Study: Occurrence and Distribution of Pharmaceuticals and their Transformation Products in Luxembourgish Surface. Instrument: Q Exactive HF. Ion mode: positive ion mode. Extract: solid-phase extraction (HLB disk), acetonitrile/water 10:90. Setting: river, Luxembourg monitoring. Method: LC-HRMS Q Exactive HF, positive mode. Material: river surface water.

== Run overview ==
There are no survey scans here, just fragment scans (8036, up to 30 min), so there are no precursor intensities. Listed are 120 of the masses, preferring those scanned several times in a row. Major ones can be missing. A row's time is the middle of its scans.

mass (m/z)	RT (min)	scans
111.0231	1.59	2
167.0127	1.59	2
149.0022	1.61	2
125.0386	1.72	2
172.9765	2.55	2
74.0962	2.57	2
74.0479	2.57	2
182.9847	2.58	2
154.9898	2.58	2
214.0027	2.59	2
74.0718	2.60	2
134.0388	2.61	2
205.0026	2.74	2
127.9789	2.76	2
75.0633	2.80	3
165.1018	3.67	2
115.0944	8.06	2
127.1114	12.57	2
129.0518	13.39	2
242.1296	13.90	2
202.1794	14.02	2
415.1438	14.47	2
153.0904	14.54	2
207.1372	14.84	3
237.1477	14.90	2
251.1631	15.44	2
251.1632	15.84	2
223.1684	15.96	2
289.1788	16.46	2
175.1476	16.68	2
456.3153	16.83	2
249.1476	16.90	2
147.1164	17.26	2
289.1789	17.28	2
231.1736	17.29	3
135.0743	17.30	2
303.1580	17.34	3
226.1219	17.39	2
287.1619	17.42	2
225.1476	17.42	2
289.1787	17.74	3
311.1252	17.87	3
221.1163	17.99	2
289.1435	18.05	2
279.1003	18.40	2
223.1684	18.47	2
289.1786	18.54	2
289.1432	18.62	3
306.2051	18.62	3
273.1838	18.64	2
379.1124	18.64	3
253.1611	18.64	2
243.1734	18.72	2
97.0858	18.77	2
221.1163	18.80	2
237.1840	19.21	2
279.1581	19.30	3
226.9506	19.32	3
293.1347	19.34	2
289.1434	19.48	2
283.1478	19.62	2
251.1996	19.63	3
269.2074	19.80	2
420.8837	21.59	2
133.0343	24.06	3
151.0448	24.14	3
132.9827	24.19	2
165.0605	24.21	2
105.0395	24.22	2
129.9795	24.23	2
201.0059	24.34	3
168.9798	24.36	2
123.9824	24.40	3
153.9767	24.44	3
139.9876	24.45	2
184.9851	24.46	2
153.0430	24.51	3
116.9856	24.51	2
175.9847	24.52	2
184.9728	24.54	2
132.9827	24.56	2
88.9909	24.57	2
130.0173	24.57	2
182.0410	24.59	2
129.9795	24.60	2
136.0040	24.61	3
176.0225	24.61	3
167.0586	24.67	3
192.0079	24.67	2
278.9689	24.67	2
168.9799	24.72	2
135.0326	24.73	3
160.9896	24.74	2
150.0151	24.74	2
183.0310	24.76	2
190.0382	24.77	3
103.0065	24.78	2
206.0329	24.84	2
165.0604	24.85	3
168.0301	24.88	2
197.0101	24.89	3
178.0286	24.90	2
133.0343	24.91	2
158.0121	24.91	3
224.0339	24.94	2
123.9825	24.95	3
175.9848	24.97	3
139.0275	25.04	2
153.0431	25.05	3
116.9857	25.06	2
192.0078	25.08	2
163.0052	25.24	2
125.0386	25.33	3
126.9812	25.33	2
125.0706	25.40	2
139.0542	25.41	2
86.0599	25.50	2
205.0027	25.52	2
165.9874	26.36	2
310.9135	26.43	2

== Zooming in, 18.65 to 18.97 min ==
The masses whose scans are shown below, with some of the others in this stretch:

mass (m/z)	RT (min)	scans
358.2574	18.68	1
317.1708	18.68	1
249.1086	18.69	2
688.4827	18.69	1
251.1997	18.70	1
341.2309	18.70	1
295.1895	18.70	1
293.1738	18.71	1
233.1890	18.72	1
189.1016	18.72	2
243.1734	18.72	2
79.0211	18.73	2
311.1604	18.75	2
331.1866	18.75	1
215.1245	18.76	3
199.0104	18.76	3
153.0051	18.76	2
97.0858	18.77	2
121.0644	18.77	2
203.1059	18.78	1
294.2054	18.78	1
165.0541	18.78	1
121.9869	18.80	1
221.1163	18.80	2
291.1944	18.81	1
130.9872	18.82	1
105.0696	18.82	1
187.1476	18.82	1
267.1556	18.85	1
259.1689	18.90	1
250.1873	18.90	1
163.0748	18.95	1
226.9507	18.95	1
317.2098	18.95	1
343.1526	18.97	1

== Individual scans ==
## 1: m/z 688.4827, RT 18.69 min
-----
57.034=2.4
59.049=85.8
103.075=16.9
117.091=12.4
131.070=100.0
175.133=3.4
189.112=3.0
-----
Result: Ion C33H70NO13+, likely [M+NH4]+ of C33H66O13; structure open. (p = 0.96).
Peak assignments: m/z 131.070 C6H11O3+; m/z 117.091 C6H13O2+; m/z 103.075 C5H11O2+; m/z 59.049 C3H7O+
Chance of each structure for C33H66O13 [M+NH4]+: CC(O)COC(C)COC(C)COC(C)COC(C)COC(C)COC(C)COC(C)COC(C)COC(C)COC(C)C(=O)O (in silico) (10%); CC(O)COC(C)COC(C)COC(C)COC(C)COC(C)COC(C)COC(C)COC(C)COC(C)COCCC(=O)O (8%); something else (82%)

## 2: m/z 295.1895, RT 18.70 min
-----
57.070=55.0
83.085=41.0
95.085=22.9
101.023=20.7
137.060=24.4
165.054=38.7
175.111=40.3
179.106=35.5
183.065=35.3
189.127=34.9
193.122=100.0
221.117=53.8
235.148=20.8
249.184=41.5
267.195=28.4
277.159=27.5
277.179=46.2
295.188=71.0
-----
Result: Composition C17H27O4+; not identified further. (p = 0.98).
Peak assignments: m/z 295.188 C17H27O4+ precursor; m/z 277.179 C17H25O3+; m/z 267.195 C16H27O3+; m/z 249.184 C16H25O2+; m/z 221.117 C13H17O3+; m/z 193.122 C12H17O2+; m/z 189.127 C13H17O+; m/z 183.065 C9H11O4+; m/z 179.106 C11H15O2+; m/z 175.111 C12H15O+; m/z 165.054 C9H9O3+; m/z 137.060 C8H9O2+; m/z 101.023 C4H5O3+; m/z 95.085 C7H11+; m/z 83.085 C6H11+; m/z 57.070 C4H9+

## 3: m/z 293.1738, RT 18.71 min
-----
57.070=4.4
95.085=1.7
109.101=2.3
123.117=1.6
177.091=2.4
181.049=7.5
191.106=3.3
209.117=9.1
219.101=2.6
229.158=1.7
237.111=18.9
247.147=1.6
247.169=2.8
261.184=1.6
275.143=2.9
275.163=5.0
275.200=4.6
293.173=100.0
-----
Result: Composition C17H25O4+; not identified further. (p = 0.97).
Peak assignments: m/z 293.173 C17H25O4+ precursor; m/z 275.163 C17H23O3+; m/z 247.169 C16H23O2+; m/z 237.111 C13H17O4+; m/z 229.158 C16H21O+; m/z 219.101 C13H15O3+; m/z 209.117 C12H17O3+; m/z 191.106 C12H15O2+; m/z 181.049 C9H9O4+; m/z 177.091 C11H13O2+; m/z 123.117 C9H15+; m/z 109.101 C8H13+; m/z 95.085 C7H11+; m/z 57.070 C4H9+

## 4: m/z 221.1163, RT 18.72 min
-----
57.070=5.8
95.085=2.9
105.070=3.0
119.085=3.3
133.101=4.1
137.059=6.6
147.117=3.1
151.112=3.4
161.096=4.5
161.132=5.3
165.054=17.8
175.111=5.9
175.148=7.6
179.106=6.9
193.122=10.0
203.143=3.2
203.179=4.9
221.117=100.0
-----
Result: Composition C13H17O3+; not identified further. This scan alone may not settle the call. (p = 0.98).
Peak assignments: m/z 221.117 C13H17O3+ precursor; m/z 193.122 C12H17O2+; m/z 179.106 C11H15O2+; m/z 175.111 C12H15O+; m/z 165.054 C9H9O3+; m/z 161.096 C11H13O+; m/z 151.112 C10H15O+; m/z 147.117 C11H15+; m/z 137.059 C8H9O2+; m/z 133.101 C10H13+; m/z 119.085 C9H11+; m/z 105.070 C8H9+; m/z 95.085 C7H11+; m/z 57.070 C4H9+

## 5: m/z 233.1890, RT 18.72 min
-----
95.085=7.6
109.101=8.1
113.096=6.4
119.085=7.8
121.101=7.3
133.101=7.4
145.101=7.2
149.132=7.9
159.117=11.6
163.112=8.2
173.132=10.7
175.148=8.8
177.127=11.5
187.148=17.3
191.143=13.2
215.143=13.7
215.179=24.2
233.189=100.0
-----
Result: Composition C16H25O+; not identified further. (p = 1.00).
Peak assignments: m/z 233.189 C16H25O+ precursor; m/z 215.179 C16H23+; m/z 191.143 C13H19O+; m/z 187.148 C14H19+; m/z 177.127 C12H17O+; m/z 175.148 C13H19+; m/z 173.132 C13H17+; m/z 163.112 C11H15O+; m/z 159.117 C12H15+; m/z 149.132 C11H17+; m/z 145.101 C11H13+; m/z 133.101 C10H13+; m/z 121.101 C9H13+; m/z 119.085 C9H11+; m/z 113.096 C7H13O+; m/z 109.101 C8H13+; m/z 95.085 C7H11+

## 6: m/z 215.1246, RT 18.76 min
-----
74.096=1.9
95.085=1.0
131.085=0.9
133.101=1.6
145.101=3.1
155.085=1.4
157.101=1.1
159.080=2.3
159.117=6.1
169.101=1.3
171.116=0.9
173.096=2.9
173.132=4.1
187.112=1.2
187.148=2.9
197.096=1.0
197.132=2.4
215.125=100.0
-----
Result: Small ions: 74.096 C4H12N+.

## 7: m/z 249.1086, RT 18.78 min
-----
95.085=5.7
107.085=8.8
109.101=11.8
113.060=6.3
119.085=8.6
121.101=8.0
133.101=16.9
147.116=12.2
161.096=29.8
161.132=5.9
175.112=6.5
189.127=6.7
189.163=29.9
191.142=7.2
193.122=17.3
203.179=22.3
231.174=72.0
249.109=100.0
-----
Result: Small ions: 147.116 C11H15+, 133.101 C10H13+, 121.101 C9H13+, 119.085 C9H11+, 113.060 C6H9O2+, 109.101 C8H13+, 107.085 C8H11+, 95.085 C7H11+.

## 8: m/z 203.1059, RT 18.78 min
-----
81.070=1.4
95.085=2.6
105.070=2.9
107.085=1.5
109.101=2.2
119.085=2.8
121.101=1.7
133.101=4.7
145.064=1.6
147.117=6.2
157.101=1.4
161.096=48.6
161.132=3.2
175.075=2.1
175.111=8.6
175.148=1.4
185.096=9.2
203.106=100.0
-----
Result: Composition C13H15O2+; not identified further. (p = 1.00).
Peak assignments: m/z 203.106 C13H15O2+ precursor; m/z 185.096 C13H13O+; m/z 175.111 C12H15O+; m/z 175.075 C11H11O2+; m/z 161.096 C11H13O+; m/z 147.117 C11H15+; m/z 133.101 C10H13+; m/z 119.085 C9H11+; m/z 105.070 C8H9+; m/z 95.085 C7H11+

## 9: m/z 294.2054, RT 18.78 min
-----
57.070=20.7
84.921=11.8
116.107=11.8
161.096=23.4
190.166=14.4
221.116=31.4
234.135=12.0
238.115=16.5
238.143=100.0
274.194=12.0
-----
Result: Ion C17H28NO3+, likely [M+H]+ of C17H27NO3; structure open. (p = 0.83).
Peak assignments: m/z 238.143 C13H20NO3+; m/z 221.116 C13H17O3+; m/z 161.096 C11H13O+; m/z 116.107 C6H14NO+; m/z 57.070 C4H9+
Chance of each structure for C17H27NO3 [M+H]+: Dihydrobunolol, CC(C)(C)NCC(O)COc1cccc2c1CCCC2O (14%); CC(=O)OC(CNC(C)(C)C)COc1cccc(C)c1C (in silico) (5%); something else (81%)

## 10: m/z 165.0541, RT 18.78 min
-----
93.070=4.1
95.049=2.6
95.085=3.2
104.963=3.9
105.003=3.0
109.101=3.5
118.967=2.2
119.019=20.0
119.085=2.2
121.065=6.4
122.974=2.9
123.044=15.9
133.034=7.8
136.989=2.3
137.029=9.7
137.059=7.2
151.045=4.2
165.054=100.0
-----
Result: Composition C9H9O3+; not identified further. This scan alone may not settle the call.

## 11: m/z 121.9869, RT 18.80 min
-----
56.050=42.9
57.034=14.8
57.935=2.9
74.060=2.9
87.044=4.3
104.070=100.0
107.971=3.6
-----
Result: Likely inorganic or metal-containing ion. This scan alone may not settle the call. (p = 0.78)

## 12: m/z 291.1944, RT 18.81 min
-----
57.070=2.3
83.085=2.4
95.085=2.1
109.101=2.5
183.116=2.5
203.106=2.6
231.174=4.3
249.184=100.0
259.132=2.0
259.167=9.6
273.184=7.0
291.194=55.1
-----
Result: Composition C18H27O3+; not identified further. (p = 1.00).
Peak assignments: m/z 291.194 C18H27O3+ precursor; m/z 273.184 C18H25O2+; m/z 249.184 C16H25O2+; m/z 231.174 C16H23O+

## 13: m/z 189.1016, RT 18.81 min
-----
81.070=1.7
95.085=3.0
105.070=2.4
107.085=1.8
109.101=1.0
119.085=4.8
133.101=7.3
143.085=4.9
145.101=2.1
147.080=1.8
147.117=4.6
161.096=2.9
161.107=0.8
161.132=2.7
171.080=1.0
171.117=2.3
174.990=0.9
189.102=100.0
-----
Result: Best ion formula, uncertain: C11H13N2O+. (p = 0.79).
Peak assignments: m/z 189.102 C11H13N2O+ precursor; m/z 161.107 C10H13N2+; m/z 147.080 C10H11O+; m/z 133.101 C10H13+; m/z 119.085 C9H11+; m/z 107.085 C8H11+; m/z 105.070 C8H9+; m/z 95.085 C7H11+; m/z 81.070 C6H9+
Chance of each structure for C11H12N2O [M+H]+: Antipyrine, Cc1cc(=O)n(-c2ccccc2)n1C (21%); something else (79%)

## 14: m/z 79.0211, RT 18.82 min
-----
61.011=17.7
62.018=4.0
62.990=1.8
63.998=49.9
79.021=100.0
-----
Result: C2H6OS, seen as [M+H]+; assigned to Dimethyl sulfoxide, C[S+](C)[O-]. (p = 0.90).
Peak assignments: m/z 79.021 C2H7OS+ precursor; m/z 61.011 C2H5S+
Chance of each structure for C2H6OS [M+H]+: Dimethyl sulfoxide, C[S+](C)[O-] (90%); something else (10%)

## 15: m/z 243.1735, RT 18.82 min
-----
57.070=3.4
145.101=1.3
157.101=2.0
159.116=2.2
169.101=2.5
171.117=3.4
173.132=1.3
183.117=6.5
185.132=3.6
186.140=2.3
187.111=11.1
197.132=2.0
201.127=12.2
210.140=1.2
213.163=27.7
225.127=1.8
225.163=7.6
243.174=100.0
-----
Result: Composition C17H23O+; not identified further. (p = 1.00).
Peak assignments: m/z 243.174 C17H23O+ precursor; m/z 225.163 C17H21+; m/z 213.163 C16H21+; m/z 201.127 C14H17O+; m/z 197.132 C15H17+; m/z 187.111 C13H15O+; m/z 185.132 C14H17+; m/z 183.117 C14H15+; m/z 173.132 C13H17+; m/z 171.117 C13H15+; m/z 169.101 C13H13+; m/z 159.116 C12H15+; m/z 157.101 C12H13+; m/z 145.101 C11H13+; m/z 57.070 C4H9+

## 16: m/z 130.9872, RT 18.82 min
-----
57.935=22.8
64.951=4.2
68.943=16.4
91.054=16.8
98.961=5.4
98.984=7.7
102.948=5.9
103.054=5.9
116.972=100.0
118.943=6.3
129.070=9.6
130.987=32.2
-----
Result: Likely inorganic or metal-containing ion. (p = 0.80)

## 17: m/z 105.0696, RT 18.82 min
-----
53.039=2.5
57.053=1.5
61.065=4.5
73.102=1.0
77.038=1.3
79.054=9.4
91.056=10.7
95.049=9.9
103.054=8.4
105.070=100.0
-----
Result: Composition C8H9+; not identified further. This scan alone may not settle the call.

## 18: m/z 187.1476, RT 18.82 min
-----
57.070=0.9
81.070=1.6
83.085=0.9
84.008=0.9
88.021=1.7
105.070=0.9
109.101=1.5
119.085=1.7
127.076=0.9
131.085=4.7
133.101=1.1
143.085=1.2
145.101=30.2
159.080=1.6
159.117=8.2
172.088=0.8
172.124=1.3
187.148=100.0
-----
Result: Composition C14H19+; not identified further. (p = 1.00).
Peak assignments: m/z 187.148 C14H19+ precursor; m/z 159.117 C12H15+; m/z 145.101 C11H13+; m/z 143.085 C11H11+; m/z 131.085 C10H11+; m/z 119.085 C9H11+; m/z 109.101 C8H13+; m/z 81.070 C6H9+

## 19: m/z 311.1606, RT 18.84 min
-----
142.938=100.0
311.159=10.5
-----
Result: Best ion formula, uncertain: C18H24NaO3+. Another ion of the same compound would help confirm this. Much of the strong signal is not assigned to this ion.

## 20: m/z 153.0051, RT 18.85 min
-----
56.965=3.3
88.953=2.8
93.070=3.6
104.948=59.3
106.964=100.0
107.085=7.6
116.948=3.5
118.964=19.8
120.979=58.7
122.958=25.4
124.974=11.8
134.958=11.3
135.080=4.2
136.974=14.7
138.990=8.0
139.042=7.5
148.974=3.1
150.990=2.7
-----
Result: Likely inorganic or metal-containing ion. (p = 0.80)

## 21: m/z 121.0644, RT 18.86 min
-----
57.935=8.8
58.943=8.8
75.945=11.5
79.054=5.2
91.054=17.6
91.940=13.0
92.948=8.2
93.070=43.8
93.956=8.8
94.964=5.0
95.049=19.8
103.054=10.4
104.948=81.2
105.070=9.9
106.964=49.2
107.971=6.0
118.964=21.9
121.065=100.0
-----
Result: Best ion formula, uncertain: C8H9O+.

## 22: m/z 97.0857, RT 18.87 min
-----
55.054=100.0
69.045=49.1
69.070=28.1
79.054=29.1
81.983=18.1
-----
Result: No confident match or formula.

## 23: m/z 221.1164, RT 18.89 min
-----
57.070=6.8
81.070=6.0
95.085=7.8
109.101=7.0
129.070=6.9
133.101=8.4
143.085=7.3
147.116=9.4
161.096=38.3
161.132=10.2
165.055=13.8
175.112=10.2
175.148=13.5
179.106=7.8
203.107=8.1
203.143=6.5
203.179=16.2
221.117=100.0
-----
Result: Composition C13H17O3+; not identified further. This scan alone may not settle the call. (p = 0.96).
Peak assignments: m/z 221.117 C13H17O3+ precursor; m/z 203.107 C13H15O2+; m/z 179.106 C11H15O2+; m/z 175.112 C12H15O+; m/z 165.055 C9H9O3+; m/z 161.096 C11H13O+; m/z 147.116 C11H15+; m/z 143.085 C11H11+; m/z 133.101 C10H13+; m/z 129.070 C10H9+; m/z 109.101 C8H13+; m/z 95.085 C7H11+; m/z 81.070 C6H9+; m/z 57.070 C4H9+

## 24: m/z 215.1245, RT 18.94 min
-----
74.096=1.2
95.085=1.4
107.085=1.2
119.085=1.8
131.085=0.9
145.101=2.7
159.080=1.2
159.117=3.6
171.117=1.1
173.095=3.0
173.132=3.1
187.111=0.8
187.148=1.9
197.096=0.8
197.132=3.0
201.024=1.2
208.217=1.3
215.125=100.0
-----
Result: No confident match or formula.

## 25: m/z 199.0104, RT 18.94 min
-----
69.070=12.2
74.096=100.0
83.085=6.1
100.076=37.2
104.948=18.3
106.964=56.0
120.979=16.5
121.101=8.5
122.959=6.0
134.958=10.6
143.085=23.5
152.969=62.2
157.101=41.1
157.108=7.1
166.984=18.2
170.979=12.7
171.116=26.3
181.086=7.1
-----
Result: Probably not a sample metabolite as such: nickel adduct ion, NiC4H13O5+. (p = 0.73)

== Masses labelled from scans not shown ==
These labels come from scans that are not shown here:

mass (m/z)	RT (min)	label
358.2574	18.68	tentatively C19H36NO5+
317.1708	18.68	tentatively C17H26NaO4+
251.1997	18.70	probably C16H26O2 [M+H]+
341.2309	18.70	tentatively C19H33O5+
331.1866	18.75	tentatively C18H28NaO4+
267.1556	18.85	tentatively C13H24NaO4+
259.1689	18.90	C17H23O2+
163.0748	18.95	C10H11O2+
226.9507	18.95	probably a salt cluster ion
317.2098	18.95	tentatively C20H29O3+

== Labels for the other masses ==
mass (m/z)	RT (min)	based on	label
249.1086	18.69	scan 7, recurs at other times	not assigned (perhaps background, or a peak's tail)
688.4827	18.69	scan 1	probably C33H66O13 [M+NH4]+
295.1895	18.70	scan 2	C17H27O4+
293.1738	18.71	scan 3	C17H25O4+
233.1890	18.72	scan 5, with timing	probably [M+H-H2O]+ of the molecule that gives 251.1997 (C16H26O2)
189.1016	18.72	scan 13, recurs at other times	tentatively C11H13N2O+ (perhaps background, or a peak's tail)
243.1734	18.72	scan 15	C17H23O+
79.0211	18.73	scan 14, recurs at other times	Dimethyl sulfoxide, C2H6OS [M+H]+, usually a lab contaminant (perhaps background, or a peak's tail)
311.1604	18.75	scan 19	tentatively C18H24NaO3+ (the spectrum may be mixed)
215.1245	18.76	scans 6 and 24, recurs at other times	not assigned (perhaps background, or a peak's tail)
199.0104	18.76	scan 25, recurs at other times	probably a nickel adduct ion (perhaps background, or a peak's tail)
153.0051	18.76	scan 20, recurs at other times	probably an inorganic or metal-containing ion (perhaps background, or a peak's tail)
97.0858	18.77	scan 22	not assigned
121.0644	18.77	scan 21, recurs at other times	tentatively C8H9O+ (perhaps background, or a peak's tail)
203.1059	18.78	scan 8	C13H15O2+
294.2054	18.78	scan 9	probably C17H27NO3 [M+H]+
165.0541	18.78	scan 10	probably C9H9O3+
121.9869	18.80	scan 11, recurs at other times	probably an inorganic or metal-containing ion (perhaps background, or a peak's tail)
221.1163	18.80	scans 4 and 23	probably C13H17O3+
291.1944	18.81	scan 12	C18H27O3+
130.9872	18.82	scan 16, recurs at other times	probably an inorganic or metal-containing ion (perhaps background, or a peak's tail)
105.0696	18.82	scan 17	probably C8H9+
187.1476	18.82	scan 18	C14H19+
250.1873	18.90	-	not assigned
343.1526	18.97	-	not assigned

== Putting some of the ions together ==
- At 18.70 min, 2 masses probably come from one molecule, C16H26O2: 251.1997 [M+H]+ and 233.1890 [M+H-H2O]+.